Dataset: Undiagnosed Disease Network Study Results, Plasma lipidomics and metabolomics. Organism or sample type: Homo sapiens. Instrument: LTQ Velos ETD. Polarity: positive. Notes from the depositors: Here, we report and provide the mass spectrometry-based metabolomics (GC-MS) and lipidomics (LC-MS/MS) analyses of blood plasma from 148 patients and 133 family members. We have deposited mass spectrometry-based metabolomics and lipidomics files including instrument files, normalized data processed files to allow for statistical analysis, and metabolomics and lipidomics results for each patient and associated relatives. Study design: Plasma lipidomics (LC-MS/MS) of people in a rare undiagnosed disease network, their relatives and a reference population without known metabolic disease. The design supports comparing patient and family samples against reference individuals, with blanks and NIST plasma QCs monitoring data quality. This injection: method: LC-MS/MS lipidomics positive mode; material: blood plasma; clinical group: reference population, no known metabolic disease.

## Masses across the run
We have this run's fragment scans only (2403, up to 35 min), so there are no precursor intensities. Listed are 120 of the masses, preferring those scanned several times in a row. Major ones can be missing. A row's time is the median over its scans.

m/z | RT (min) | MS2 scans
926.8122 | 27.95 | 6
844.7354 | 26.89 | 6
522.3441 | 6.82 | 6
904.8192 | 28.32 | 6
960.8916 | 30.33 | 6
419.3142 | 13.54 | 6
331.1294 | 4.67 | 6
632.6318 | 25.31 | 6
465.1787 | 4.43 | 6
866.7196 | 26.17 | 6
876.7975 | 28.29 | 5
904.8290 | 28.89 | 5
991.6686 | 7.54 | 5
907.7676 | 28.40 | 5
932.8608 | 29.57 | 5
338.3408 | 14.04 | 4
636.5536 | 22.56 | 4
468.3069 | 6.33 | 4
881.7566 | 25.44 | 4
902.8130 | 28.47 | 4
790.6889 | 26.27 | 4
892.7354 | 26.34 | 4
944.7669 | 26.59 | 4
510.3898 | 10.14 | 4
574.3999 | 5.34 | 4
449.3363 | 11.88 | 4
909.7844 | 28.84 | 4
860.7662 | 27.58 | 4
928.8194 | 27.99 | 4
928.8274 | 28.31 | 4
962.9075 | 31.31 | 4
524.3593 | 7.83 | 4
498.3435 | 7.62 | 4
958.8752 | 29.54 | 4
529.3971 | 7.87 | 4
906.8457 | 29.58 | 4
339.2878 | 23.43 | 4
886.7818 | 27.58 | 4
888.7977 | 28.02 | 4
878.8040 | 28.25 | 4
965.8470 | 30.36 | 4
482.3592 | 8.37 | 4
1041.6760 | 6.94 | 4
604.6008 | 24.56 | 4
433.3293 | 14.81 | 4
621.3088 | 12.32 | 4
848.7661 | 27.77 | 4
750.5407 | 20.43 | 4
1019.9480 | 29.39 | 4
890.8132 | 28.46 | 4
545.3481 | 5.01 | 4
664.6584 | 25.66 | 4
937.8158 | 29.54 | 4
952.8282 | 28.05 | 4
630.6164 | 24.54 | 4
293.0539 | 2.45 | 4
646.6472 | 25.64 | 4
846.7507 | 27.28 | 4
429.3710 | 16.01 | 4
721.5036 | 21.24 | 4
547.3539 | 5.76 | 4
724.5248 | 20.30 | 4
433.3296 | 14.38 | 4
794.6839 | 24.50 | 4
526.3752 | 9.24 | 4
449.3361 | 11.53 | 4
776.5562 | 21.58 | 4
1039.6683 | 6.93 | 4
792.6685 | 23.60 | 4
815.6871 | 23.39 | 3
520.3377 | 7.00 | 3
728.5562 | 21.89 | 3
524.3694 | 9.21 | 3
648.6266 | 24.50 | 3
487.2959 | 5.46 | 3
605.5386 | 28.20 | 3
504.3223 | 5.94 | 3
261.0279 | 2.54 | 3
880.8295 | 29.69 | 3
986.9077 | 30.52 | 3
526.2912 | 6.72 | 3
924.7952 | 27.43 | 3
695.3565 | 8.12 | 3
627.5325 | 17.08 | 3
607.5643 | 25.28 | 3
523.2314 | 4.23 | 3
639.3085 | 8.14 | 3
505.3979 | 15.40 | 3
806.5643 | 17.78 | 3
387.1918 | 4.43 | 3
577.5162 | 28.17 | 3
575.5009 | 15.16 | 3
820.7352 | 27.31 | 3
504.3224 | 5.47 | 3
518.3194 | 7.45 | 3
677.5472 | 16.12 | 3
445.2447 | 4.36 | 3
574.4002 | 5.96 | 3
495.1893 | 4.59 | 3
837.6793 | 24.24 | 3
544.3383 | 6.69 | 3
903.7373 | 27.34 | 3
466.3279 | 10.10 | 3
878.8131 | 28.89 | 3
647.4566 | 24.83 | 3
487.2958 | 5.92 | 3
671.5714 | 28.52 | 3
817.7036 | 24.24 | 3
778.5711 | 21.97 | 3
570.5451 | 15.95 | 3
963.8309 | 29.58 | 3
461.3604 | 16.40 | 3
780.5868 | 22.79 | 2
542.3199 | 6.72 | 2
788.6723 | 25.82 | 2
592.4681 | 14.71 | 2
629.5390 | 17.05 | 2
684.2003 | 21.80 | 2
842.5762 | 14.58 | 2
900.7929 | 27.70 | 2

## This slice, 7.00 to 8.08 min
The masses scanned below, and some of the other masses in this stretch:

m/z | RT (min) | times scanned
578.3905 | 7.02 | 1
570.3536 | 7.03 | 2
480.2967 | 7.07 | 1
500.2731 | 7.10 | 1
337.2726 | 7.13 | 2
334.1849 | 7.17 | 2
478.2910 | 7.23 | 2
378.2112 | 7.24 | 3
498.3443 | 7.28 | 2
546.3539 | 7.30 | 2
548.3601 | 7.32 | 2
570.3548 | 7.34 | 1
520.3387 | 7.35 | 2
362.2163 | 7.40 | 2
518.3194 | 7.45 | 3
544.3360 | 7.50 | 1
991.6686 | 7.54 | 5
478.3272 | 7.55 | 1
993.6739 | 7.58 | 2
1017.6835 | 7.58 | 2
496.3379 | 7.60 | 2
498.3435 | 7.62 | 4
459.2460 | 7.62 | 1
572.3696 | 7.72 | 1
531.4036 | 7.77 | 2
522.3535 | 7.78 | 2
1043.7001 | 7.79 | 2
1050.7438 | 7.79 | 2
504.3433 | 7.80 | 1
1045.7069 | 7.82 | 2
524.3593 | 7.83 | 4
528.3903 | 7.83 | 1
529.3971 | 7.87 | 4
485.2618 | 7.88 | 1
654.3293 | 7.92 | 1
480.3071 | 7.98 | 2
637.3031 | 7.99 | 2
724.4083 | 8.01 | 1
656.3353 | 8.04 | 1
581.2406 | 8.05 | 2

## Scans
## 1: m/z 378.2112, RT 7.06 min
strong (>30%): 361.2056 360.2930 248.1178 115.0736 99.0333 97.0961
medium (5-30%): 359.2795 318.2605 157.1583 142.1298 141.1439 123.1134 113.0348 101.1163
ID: Tentative composition C17H32NO8+. A better scan would help confirm this.

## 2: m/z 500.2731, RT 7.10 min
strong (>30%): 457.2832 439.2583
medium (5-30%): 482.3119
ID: Ion formula C23H44NNaO7P+; adduct and structure open. A better scan would help confirm this.

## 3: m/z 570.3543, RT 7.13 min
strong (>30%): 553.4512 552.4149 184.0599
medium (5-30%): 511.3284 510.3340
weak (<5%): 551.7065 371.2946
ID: Tentative composition C30H53NO7P+. A better scan would help confirm this. Some main peaks are unassigned, so the spectrum may be mixed.

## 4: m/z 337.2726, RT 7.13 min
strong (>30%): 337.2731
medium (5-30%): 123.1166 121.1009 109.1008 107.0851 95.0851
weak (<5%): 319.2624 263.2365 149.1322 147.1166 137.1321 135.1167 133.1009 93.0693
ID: A weak lead: MG 18:2, C21H38O4, [M+H-H2O]+. Confidence 0.64.
Peak formulas, by exact mass: 93.0693 = C7H9+ | 95.0851 = C7H11+ | 107.0851 = C8H11+ | 109.1008 = C8H13+ | 121.1009 = C9H13+ | 123.1166 = C9H15+ | 133.1009 = C10H13+ | 135.1167 = C10H15+ | 137.1321 = C10H17+ | 147.1166 = C11H15+ | 149.1322 = C11H17+ | 263.2365 = C18H31O+ loss of C3H6O2 | 319.2624 = C21H35O2+ loss of H2O | 337.2731 = C21H37O3+ (precursor)

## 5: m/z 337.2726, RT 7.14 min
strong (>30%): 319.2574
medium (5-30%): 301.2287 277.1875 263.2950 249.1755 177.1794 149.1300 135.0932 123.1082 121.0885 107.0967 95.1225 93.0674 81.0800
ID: Tentative composition C21H37O3+.

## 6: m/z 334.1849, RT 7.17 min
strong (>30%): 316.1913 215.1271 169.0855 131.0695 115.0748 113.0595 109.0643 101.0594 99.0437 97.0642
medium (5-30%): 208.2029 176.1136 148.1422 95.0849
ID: Likely formula C15H24O7 ([M+NH4]+, ion C15H28NO7+). A better scan would help confirm this. Confidence 0.74.
Peak formulas, by exact mass: 95.0849 = C7H11+ | 97.0642 = C6H9O+ | 99.0437 = C5H7O2+ | 101.0594 = C5H9O2+ | 109.0643 = C7H9O+ | 113.0595 = C6H9O2+ | 115.0748 = C6H11O2+ | 131.0695 = C6H11O3+ | 169.0855 = C9H13O3+ | 215.1271 = C11H19O4+

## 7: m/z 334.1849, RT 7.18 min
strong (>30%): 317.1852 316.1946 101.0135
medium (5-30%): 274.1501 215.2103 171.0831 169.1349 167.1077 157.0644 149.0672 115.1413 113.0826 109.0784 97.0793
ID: Tentative composition C15H28NO7+. A better scan would help confirm this.

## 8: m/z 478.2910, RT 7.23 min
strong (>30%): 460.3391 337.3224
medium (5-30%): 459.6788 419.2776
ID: Ion formula C23H45NO7P+; adduct and structure open. A better scan would help confirm this.

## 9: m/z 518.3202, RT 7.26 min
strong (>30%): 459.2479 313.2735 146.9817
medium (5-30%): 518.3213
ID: A weak lead: LPC 16:0, C24H50NO7P, [M+Na]+. Confidence 0.64.
Peak formulas, by exact mass: 146.9817 = C2H5NaO4P+ | 313.2735 = C19H37O3+ | 459.2479 = C21H41NaO7P+ loss of C3H9N | 518.3213 = C24H50NNaO7P+ (precursor)

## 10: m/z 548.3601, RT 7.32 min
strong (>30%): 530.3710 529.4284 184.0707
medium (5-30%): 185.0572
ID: Ion formula C28H53NO7P+; adduct and structure open. The selected precursor is its M+2 isotope peak.

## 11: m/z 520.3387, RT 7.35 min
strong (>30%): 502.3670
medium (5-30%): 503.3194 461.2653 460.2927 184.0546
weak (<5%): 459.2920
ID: Tentative composition C26H51NO7P+. A better scan would help confirm this. Some main peaks are unassigned, so the spectrum may be mixed.

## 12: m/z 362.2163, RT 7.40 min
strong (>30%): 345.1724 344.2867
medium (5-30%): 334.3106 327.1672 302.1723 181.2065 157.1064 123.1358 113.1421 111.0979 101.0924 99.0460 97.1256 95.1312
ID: Ion formula C17H32NO7+; adduct and structure open. A better scan would help confirm this.

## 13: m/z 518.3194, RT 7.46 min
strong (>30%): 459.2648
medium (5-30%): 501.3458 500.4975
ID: Ion formula C24H50NNaO7P+; adduct and structure open. A better scan would help confirm this. Some main peaks are unassigned, so the spectrum may be mixed.

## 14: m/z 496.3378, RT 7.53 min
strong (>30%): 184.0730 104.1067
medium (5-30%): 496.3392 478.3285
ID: Fragments are those of a lysophosphatidylcholine. Mass fits LPC 16:0, C24H50NO7P, as [M+H]+.
Peak formulas, by exact mass: 104.1067 = C5H14NO+ | 184.0730 = C5H15NO4P+ | 478.3285 = C24H49NO6P+ loss of H2O | 496.3392 = C24H51NO7P+ (precursor)

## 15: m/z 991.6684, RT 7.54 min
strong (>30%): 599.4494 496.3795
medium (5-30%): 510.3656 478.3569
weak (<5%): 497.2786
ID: Elutes with scan 14, and together they fit one molecule, C24H50NO7P, as [M+H]+ there and [2M+H]+ here. So this ion is probably C48H101N2O14P2+.
Peak formulas, by exact mass: 599.4494 = C34H63O8+

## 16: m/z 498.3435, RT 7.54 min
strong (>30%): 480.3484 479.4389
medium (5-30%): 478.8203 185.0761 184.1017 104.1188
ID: Tentative composition C24H51NO7P+. The selected precursor is its M+2 isotope peak.

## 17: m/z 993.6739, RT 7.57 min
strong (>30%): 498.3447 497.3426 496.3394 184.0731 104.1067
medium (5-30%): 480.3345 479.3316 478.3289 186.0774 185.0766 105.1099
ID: Tentative composition C48H101N2O14P2+. The selected precursor is its M+2 isotope peak. Confidence 0.60.

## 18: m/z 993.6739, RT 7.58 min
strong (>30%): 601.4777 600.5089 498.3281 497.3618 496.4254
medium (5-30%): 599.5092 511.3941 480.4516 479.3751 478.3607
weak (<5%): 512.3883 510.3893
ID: Tentative composition C48H101N2O14P2+. The selected precursor is its M+2 isotope peak. Confidence 0.84.

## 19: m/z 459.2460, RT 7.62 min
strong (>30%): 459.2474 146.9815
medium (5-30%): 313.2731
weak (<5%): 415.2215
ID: [M+Na]+ of C21H41O7P; a weak lead is C=COP(=O)(O)OCC(O)COC(=O)CCCCCCCCCCCCCCC or something close to it. Confidence 0.51. Class: Glycerophospholipids.
Possible structures for C21H41O7P [M+Na]+ (probability): C=COP(=O)(O)OCC(O)COC(=O)CCCCCCCCCCCCCCC: 25% | CCCCCCCCCCCCCCCC(=O)OCC(O)COP1(=O)OCCO1 (in silico): 10% | none of these: 65%
Peak formulas, by exact mass: 146.9815 = C2H5NaO4P+ | 313.2731 = C19H37O3+ | 415.2215 = C19H37NaO6P+ loss of C2H4O | 459.2474 = C21H41NaO7P+ (precursor)

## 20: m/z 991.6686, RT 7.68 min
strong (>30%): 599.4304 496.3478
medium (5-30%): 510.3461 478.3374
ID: Appears at about the same time as scan 14, and the two masses fit one molecule, C24H50NO7P, as [M+H]+ there and [2M+H]+ here. That would make the ion C48H101N2O14P2+.
Peak formulas, by exact mass: 478.3374 = C24H48NO8+ | 496.3478 = C24H50NO9+ | 599.4304 = C29H65N2O6P2+

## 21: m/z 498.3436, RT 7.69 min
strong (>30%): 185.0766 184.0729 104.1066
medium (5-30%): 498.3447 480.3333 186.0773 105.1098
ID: Tentative composition C24H51NO7P+. The selected precursor is its M+2 isotope peak. Confidence 0.80.

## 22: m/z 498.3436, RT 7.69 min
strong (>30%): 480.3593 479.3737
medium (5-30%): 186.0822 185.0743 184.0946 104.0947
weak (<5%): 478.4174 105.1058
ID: Tentative composition C24H51NO7P+. The selected precursor is its M+2 isotope peak.

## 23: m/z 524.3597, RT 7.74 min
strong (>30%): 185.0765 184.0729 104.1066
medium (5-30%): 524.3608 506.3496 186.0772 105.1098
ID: Ion formula C26H53NO7P+; adduct and structure open. Confidence 0.98. Class: Glycerophospholipids. The selected precursor is its M+2 isotope peak.

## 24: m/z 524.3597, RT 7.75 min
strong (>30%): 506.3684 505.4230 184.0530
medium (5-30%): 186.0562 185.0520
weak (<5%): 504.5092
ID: Ion formula C26H53NO7P+; adduct and structure open. The selected precursor is its M+2 isotope peak.

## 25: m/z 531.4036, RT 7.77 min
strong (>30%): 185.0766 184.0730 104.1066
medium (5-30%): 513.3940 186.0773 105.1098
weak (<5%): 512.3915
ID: Precursor loses H2O to 513.3940. Small ions: 104.1066 C5H14NO+. Possible markers: 104.1066 (choline). No formula scored well. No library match.

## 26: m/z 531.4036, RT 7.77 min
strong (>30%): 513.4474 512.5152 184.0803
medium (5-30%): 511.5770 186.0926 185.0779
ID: Tentative composition C33H55O5+. A better scan would help confirm this. Some main peaks are unassigned, so the spectrum may be mixed.

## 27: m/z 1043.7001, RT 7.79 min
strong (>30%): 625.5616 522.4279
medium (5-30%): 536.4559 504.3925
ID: Ion formula C52H105N2O14P2+; adduct and structure open. A better scan would help confirm this. Some main peaks are unassigned, so the spectrum may be mixed.

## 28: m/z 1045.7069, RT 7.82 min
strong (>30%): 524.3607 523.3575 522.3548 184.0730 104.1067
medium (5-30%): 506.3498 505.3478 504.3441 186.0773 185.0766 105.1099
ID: Ion formula C52H105N2O14P2+; adduct and structure open. The selected precursor is its M+2 isotope peak. Confidence 0.97.

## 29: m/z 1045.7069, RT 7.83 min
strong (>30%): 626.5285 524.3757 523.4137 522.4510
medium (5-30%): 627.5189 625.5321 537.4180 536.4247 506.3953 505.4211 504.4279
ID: Tentative composition C52H105N2O14P2+. The selected precursor is its M+2 isotope peak.

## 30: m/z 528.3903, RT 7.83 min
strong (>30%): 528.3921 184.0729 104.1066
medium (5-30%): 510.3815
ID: Precursor loses H2O to 510.3815. Small ions: 104.1066 C5H14NO+. Possible markers: 104.1066 (choline). Tentative formulas, best first: C28H55N3O4P+, score 0.13. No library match.

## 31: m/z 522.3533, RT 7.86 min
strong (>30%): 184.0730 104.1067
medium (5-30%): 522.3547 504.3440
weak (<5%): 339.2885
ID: lysophosphatidylcholine; LPC 18:1; C26H52NO7P; [M+H]+. Double-bond position and branching are not determined.
Peak formulas, by exact mass: 104.1067 = C5H14NO+ | 184.0730 = C5H15NO4P+ | 339.2885 = C21H39O3+ | 504.3440 = C26H51NO6P+ loss of H2O | 522.3547 = C26H53NO7P+ (precursor)

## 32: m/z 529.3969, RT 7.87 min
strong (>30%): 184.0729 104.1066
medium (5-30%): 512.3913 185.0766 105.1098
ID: Small ions: 104.1066 C5H14NO+. Possible markers: 104.1066 (choline). Tentative formulas, best first: C25H58N2O7P+, score 0.20. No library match.

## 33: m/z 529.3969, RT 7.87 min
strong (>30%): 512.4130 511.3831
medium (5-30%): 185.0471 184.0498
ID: Tentative composition C32H53N2O4+. A better scan would help confirm this. Some main peaks are unassigned, so the spectrum may be mixed.

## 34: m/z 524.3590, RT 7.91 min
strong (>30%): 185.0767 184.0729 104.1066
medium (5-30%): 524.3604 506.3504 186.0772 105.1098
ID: Tentative composition C26H53NO7P+. Confidence 0.90. Class: Glycerophospholipids. The selected precursor is its M+2 isotope peak.

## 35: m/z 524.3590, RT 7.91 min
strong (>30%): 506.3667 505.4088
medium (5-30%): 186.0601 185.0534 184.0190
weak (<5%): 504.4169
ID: Tentative composition C26H53NO7P+. The selected precursor is its M+2 isotope peak.

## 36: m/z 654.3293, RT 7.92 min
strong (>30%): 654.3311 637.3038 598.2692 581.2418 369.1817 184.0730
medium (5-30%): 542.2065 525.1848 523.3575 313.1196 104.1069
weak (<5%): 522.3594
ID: Tentative composition C33H54NO8P2+. Confidence 0.62.
Peak formulas, by exact mass: 184.0730 = C5H15NO4P+ | 313.1196 = C15H22O5P+ | 369.1817 = C19H30O5P+ | 542.2065 = C25H38NO8P2+ | 581.2418 = C29H43O8P2+ loss of C4H11N | 598.2692 = C29H46NO8P2+ loss of C4H8 | 637.3038 = C33H51O8P2+ loss of NH3 | 654.3311 = C33H54NO8P2+ (precursor)

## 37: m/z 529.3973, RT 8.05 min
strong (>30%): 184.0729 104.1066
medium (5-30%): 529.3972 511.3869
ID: Precursor loses H2O to 511.3869. Tentative formulas, best first: C32H53N2O4+, score 0.82; C25H58N2O7P+, score 0.15. If right, neutral C32H52N2O4, [M+H]+. Assuming C32H53N2O4+: fragments: 511.3869 C32H51N2O3+, 104.1066 C5H14NO+. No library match.

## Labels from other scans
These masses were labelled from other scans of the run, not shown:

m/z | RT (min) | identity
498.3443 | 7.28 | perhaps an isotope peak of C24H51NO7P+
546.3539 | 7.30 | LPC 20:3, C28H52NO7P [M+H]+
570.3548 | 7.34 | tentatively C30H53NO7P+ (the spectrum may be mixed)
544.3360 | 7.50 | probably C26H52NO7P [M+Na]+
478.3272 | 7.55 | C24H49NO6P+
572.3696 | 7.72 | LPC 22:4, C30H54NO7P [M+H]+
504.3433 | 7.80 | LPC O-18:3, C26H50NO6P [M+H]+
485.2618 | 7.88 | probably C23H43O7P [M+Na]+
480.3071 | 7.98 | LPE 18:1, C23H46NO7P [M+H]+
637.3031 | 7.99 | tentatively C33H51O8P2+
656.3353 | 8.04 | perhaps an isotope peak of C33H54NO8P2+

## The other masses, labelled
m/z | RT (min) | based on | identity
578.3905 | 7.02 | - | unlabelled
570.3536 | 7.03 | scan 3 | tentatively C30H53NO7P+ (the spectrum may be mixed)
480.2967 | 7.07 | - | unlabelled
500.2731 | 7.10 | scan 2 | probably C23H44NNaO7P+
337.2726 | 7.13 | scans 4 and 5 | tentatively MG 18:2, C21H38O4 [M+H-H2O]+
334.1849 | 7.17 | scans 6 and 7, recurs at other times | probably C15H24O7 [M+NH4]+ (perhaps background, or a peak's tail)
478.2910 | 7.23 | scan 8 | probably C23H45NO7P+
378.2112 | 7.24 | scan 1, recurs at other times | tentatively C17H32NO8+ (perhaps background, or a peak's tail)
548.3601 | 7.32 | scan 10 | perhaps an isotope peak of C28H53NO7P+
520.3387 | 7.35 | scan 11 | tentatively C26H51NO7P+ (the spectrum may be mixed)
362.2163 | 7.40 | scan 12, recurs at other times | probably C17H32NO7+ (perhaps background, or a peak's tail)
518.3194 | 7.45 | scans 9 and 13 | tentatively LPC 16:0, C24H50NO7P [M+Na]+
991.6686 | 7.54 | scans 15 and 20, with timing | probably [2M+H]+ of the molecule that gives 496.3379 (LPC 16:0)
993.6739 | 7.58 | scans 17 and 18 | perhaps an isotope peak of C48H101N2O14P2+
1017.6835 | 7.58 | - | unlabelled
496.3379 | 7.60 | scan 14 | LPC 16:0, C24H50NO7P [M+H]+
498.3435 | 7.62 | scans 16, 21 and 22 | perhaps an isotope peak of C24H51NO7P+
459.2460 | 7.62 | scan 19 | tentatively C=COP(=O)(O)OCC(O)COC(=O)CCCCCCCCCCCCCCC or an isomer, C21H41O7P [M+Na]+
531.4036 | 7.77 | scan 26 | tentatively C33H55O5+ (the spectrum may be mixed)
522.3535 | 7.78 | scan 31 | LPC 18:1, C26H52NO7P [M+H]+
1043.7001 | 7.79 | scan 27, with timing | probably [2M+H]+ of the molecule that gives 522.3535 (LPC 18:1)
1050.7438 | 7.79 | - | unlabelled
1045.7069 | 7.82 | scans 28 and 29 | perhaps an isotope peak of C52H105N2O14P2+
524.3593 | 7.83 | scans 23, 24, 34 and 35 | perhaps an isotope peak of C26H53NO7P+
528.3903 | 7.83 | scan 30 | unlabelled
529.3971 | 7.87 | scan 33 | tentatively C32H53N2O4+ (the spectrum may be mixed)
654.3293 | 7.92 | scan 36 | tentatively C33H54NO8P2+
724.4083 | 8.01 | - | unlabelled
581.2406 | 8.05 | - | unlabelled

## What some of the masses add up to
- At 7.60 min, 2 masses probably come from one molecule, LPC 16:0 (C24H50NO7P): 496.3379 [M+H]+ and 991.6686 [2M+H]+.
- At 7.78 min, 2 masses probably come from one molecule, LPC 18:1 (C26H52NO7P): 522.3535 [M+H]+ and 1043.7001 [2M+H]+.